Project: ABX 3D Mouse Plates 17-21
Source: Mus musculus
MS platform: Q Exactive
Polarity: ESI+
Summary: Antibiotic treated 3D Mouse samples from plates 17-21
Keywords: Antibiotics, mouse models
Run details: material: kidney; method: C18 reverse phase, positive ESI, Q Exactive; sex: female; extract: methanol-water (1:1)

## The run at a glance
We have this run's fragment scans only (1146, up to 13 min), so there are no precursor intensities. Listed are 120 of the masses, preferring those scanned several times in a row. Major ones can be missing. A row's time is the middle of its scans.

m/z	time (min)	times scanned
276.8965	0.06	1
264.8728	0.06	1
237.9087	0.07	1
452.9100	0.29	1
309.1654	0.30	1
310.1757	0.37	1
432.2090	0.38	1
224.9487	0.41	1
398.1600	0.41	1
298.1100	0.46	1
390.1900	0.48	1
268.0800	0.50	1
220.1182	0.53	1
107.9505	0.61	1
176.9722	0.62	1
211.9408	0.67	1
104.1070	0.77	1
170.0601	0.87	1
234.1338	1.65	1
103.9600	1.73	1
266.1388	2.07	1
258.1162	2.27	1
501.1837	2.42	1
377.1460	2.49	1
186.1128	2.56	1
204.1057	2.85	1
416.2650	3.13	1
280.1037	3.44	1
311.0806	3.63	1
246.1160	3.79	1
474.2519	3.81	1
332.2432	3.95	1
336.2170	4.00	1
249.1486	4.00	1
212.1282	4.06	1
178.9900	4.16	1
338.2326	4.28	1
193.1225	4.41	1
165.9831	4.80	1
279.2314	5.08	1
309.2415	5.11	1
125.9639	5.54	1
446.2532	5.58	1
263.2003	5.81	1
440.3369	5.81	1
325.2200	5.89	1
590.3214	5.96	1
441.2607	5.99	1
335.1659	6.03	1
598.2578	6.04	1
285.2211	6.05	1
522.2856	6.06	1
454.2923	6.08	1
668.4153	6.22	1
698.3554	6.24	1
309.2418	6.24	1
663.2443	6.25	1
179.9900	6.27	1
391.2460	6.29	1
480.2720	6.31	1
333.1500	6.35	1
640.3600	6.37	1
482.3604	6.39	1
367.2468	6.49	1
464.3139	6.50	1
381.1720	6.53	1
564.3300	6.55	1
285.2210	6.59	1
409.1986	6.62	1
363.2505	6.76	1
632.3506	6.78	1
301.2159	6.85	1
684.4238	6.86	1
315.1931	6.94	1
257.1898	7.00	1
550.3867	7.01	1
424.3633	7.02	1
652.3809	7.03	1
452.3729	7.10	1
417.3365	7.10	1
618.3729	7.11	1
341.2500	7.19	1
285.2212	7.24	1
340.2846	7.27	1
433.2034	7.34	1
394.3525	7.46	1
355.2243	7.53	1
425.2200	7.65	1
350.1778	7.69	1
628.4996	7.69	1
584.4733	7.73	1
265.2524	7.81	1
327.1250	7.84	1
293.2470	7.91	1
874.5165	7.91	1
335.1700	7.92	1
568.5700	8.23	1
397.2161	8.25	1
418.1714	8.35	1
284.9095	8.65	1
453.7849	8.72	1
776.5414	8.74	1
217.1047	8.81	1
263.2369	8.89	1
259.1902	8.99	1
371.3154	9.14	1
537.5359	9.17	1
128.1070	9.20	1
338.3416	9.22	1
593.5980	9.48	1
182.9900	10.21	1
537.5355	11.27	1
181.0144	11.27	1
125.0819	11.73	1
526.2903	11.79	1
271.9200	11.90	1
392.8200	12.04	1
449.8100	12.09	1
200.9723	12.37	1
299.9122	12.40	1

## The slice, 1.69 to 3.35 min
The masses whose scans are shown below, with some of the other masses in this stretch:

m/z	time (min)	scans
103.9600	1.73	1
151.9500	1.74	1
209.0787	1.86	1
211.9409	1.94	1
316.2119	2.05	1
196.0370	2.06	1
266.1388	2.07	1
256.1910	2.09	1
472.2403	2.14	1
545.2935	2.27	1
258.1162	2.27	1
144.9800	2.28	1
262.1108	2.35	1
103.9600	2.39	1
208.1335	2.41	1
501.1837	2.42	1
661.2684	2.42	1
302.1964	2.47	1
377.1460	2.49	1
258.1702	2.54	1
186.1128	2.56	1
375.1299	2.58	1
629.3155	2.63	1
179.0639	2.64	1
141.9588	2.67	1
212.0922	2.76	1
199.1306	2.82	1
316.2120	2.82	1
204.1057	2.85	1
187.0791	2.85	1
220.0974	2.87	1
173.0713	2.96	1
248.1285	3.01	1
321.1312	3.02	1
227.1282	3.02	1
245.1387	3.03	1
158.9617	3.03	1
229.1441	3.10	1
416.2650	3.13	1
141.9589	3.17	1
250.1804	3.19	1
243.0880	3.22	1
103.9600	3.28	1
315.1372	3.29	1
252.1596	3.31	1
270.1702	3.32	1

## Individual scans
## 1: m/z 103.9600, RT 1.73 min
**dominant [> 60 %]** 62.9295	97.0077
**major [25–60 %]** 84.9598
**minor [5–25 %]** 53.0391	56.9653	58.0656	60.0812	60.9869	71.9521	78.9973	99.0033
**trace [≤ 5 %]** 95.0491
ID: Reads as inorganic or metal-containing ion.

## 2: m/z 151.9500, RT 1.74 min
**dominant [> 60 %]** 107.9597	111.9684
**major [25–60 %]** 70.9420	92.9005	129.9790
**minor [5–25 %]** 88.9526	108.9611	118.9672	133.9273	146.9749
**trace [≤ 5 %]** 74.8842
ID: Reads as inorganic or metal-containing ion.

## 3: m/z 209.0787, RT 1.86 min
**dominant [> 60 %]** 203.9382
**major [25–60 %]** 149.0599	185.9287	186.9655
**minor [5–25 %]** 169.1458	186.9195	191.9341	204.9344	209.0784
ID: Reads as inorganic or metal-containing ion.

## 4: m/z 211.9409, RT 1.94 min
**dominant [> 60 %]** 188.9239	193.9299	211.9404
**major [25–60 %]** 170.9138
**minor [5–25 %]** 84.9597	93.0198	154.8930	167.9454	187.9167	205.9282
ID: Reads as inorganic or metal-containing ion.

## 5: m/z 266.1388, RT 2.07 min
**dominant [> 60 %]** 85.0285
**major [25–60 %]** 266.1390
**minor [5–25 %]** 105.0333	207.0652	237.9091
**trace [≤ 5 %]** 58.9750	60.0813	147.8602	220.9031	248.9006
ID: Fragments: 207.0652 C11H11O4+, 85.0285 C4H5O2+. The ion is C14H20NO4+.

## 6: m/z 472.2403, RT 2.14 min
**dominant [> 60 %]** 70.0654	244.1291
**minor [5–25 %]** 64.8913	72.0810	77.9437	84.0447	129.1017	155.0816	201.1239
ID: Assigned product ions: 244.1291 C10H18N3O4+, 201.1239 C9H17N2O3+, 155.0816 C7H11N2O2+, 129.1017 C6H13N2O+, 72.0810 C4H10N+, 70.0654 C4H8N+. The ion is C20H34N5O8+. Likely class: Polypeptides.

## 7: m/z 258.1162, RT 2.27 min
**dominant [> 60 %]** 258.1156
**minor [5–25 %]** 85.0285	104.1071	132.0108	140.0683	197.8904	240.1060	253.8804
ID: Neutral losses: H2O to 240.1060. [M+H]+ of C12H19NO3S; a weak lead is CN(CCCc1ccccc1)CCS(=O)(=O)O or something close to it. Another ion of the same compound would help confirm this.

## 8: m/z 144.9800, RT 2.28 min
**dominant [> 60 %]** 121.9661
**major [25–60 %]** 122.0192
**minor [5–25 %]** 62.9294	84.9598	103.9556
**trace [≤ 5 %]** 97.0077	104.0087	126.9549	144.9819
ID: Reads as inorganic or metal-containing ion.

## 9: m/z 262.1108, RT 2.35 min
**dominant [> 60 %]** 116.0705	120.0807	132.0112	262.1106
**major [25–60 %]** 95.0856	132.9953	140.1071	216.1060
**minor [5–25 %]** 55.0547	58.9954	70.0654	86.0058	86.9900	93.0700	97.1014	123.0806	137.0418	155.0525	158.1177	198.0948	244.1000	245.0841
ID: Fragments: 140.1071 C8H14NO+, 132.9953 C4H5O3S+, 132.0112 C4H6NO2S+, 120.0807 C8H10N+, 116.0705 C5H10NO2+, 95.0856 C7H11+. C11H20NO4S+; most likely C11H19NO4S as [M+H]+. No structure assigned. Likely class: Carboxylic acids and derivatives.
Candidates for C11H19NO4S [M+H]+, with the chance of each:
- O=C(O)CCCCCCC1NC(C(=O)O)CS1 (in silico), p=0.15
- none of these, p=0.85

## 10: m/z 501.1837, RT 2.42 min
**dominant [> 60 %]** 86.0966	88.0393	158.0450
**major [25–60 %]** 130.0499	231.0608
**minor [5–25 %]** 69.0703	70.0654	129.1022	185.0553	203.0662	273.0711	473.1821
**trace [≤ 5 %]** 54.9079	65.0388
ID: Small ions: 158.0450 C6H8NO4+, 130.0499 C5H8NO3+, 88.0393 C3H6NO2+, 86.0966 C5H12N+, 70.0654 C4H8N+. Tentative formulas, best first: C23H30N2NaO9+, score 0.33. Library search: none.

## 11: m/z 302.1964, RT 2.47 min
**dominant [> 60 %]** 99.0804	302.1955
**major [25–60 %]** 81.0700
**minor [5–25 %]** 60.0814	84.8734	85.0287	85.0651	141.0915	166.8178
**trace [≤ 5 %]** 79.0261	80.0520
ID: Assigned product ions: 99.0804 C6H11O+, 85.0287 C4H5O2+, 81.0700 C6H9+, 60.0814 C3H10N+. The ion is C15H28NO5+.

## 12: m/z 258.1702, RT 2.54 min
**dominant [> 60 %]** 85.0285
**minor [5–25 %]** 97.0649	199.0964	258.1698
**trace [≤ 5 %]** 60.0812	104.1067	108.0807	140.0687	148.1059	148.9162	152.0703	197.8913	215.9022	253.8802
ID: Fragments: 199.0964 C10H15O4+, 97.0649 C6H9O+, 85.0285 C4H5O2+. Fragments are those of a acylcarnitine. Mass fits CAR 6:1, C13H23NO4, as [M+H]+.

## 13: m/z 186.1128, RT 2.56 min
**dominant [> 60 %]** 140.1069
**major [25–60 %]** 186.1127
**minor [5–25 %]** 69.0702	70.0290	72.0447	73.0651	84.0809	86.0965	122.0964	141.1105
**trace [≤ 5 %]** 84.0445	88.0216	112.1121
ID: Fragments: 140.1069 C8H14NO+, 86.0965 C5H12N+, 84.0809 C5H10N+, 72.0447 C3H6NO+, 70.0290 C3H4NO+, 69.0702 C5H9+. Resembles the [M+H]+ spectrum of 2-methyl-2-(piperidin-1-yl)propanoic acid (CC(C)(C(=O)O)N1CCCCC1, m/z 172.1332); the precursor differs by +O -H2. So [M+H]+ of C9H15NO3. Treat the relationship as a lead only.

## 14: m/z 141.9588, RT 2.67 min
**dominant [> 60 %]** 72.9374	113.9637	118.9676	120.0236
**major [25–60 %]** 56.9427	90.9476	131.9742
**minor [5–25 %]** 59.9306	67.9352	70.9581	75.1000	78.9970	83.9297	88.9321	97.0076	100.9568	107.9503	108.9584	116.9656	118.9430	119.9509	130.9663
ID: Reads as inorganic or metal-containing ion.

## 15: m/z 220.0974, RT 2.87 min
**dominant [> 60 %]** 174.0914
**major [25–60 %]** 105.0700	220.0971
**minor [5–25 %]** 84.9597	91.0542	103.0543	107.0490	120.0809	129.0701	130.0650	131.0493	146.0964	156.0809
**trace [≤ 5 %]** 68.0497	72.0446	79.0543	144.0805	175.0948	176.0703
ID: Peaks explained: 174.0914 C11H12NO+, 156.0809 C11H10N+, 146.0964 C10H12N+, 105.0700 C8H9+. The ion is C12H14NO3+. Likely class: Carboxylic acids and derivatives.

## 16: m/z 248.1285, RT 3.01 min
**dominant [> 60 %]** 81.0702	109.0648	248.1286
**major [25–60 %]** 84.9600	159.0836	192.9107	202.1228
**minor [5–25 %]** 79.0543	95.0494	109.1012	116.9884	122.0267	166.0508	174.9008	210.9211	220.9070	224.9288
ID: Neutral losses: CH2O2 to 202.1228. Fragment formulas: 202.1228 C13H16NO+, 109.0648 C7H9O+, 81.0702 C6H9+. Ion formula probably C14H18NO3+.

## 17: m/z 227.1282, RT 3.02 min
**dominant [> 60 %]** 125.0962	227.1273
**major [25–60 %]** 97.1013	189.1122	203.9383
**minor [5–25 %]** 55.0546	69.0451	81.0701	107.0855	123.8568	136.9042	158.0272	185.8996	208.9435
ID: Fragments: 125.0962 C8H13O+, 97.1013 C7H13+. The ion is C12H19O4+.

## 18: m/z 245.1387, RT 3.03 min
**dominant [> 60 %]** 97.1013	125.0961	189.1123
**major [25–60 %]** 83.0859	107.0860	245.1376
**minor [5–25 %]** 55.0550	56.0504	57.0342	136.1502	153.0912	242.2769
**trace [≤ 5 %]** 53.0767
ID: Fragments: 125.0961 C8H13O+, 97.1013 C7H13+. The ion is C12H21O5+.

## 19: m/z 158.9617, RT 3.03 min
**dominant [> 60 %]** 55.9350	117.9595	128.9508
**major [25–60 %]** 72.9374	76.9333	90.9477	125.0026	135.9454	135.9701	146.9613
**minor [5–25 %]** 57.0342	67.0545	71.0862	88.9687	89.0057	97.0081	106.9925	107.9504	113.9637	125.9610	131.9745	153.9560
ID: Reads as salt cluster ion.

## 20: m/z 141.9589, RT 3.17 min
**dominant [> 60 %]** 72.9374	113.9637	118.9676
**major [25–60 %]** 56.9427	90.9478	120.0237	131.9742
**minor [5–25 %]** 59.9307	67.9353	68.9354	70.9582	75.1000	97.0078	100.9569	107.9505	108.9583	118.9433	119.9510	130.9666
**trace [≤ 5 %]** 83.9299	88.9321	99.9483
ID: Reads as inorganic or metal-containing ion.

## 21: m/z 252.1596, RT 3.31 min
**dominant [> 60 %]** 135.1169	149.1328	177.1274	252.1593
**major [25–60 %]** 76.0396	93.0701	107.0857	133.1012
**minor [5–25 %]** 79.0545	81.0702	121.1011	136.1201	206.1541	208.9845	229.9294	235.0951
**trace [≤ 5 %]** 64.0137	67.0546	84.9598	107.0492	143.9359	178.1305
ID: Assigned product ions: 177.1274 C12H17O+, 149.1328 C11H17+, 135.1169 C10H15+, 107.0857 C8H11+, 93.0701 C7H9+, 76.0396 C2H6NO2+. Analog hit: *N=CC(=O)O with * = one 8:1 acyl chain | [M+H]+ | delta +54.0470 | +C4H6. That gives C14H21NO3 ([M+H]+). The link is tentative.

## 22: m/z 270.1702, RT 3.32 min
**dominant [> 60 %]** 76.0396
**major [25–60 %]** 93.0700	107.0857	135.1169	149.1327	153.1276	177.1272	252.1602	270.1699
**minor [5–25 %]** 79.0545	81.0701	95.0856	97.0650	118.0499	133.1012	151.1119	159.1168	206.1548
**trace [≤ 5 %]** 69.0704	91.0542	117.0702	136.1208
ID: C14H24NO4+; most likely C14H23NO4 as [M+H]+. No structure assigned. Likely class: Carboxylic acids and derivatives.
Candidates for C14H23NO4 [M+H]+, with the chance of each:
- CCCCCC1C(=O)CCC1CC(=O)NCC(=O)O (in silico), p=0.12
- none of these, p=0.88

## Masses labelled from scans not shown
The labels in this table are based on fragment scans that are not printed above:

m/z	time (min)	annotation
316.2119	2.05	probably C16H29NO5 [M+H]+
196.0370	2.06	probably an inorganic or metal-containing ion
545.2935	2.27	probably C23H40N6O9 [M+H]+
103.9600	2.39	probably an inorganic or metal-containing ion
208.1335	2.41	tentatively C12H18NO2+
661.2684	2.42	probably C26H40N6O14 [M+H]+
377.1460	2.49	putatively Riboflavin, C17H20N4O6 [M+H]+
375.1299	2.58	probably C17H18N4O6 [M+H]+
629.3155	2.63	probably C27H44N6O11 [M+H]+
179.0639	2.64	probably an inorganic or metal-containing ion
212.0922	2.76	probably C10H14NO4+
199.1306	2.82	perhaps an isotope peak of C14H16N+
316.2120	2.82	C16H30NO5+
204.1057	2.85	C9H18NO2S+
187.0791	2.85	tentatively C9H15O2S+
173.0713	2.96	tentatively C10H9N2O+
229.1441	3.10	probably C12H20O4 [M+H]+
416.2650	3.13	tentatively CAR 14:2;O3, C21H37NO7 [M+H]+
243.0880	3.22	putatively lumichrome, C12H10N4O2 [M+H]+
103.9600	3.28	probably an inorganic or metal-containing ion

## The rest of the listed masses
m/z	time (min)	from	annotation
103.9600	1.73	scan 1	probably an inorganic or metal-containing ion
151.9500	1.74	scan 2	probably an inorganic or metal-containing ion
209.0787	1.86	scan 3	probably an inorganic or metal-containing ion
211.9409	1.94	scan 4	probably an inorganic or metal-containing ion
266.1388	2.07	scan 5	C14H20NO4+
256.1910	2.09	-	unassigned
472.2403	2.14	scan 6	C20H34N5O8+
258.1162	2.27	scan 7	tentatively CN(CCCc1ccccc1)CCS(=O)(=O)O or an isomer, C12H19NO3S [M+H]+
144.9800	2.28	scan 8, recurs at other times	probably an inorganic or metal-containing ion (perhaps background, or a peak's tail)
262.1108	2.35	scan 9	probably C11H19NO4S [M+H]+
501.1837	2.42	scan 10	unassigned
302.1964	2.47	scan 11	C15H28NO5+
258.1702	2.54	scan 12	CAR 6:1, C13H23NO4 [M+H]+
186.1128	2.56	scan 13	probably C9H15NO3 [M+H]+
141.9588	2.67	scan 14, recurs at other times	probably an inorganic or metal-containing ion (perhaps background, or a peak's tail)
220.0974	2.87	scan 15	C12H14NO3+
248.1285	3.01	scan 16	tentatively C14H18NO3+
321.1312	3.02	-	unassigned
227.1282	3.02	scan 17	C12H19O4+
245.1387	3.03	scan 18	C12H21O5+
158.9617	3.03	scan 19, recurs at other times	probably a salt cluster ion (perhaps background, or a peak's tail)
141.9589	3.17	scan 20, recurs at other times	probably an inorganic or metal-containing ion (perhaps background, or a peak's tail)
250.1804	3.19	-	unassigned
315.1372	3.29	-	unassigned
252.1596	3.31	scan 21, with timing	probably [M+H-H2O]+ of the molecule that gives 270.1702 (C14H23NO4)
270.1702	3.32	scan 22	probably C14H23NO4 [M+H]+

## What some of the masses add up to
- At 3.32 min, 2 masses probably come from one molecule, C14H23NO4: 270.1702 [M+H]+ and 252.1596 [M+H-H2O]+.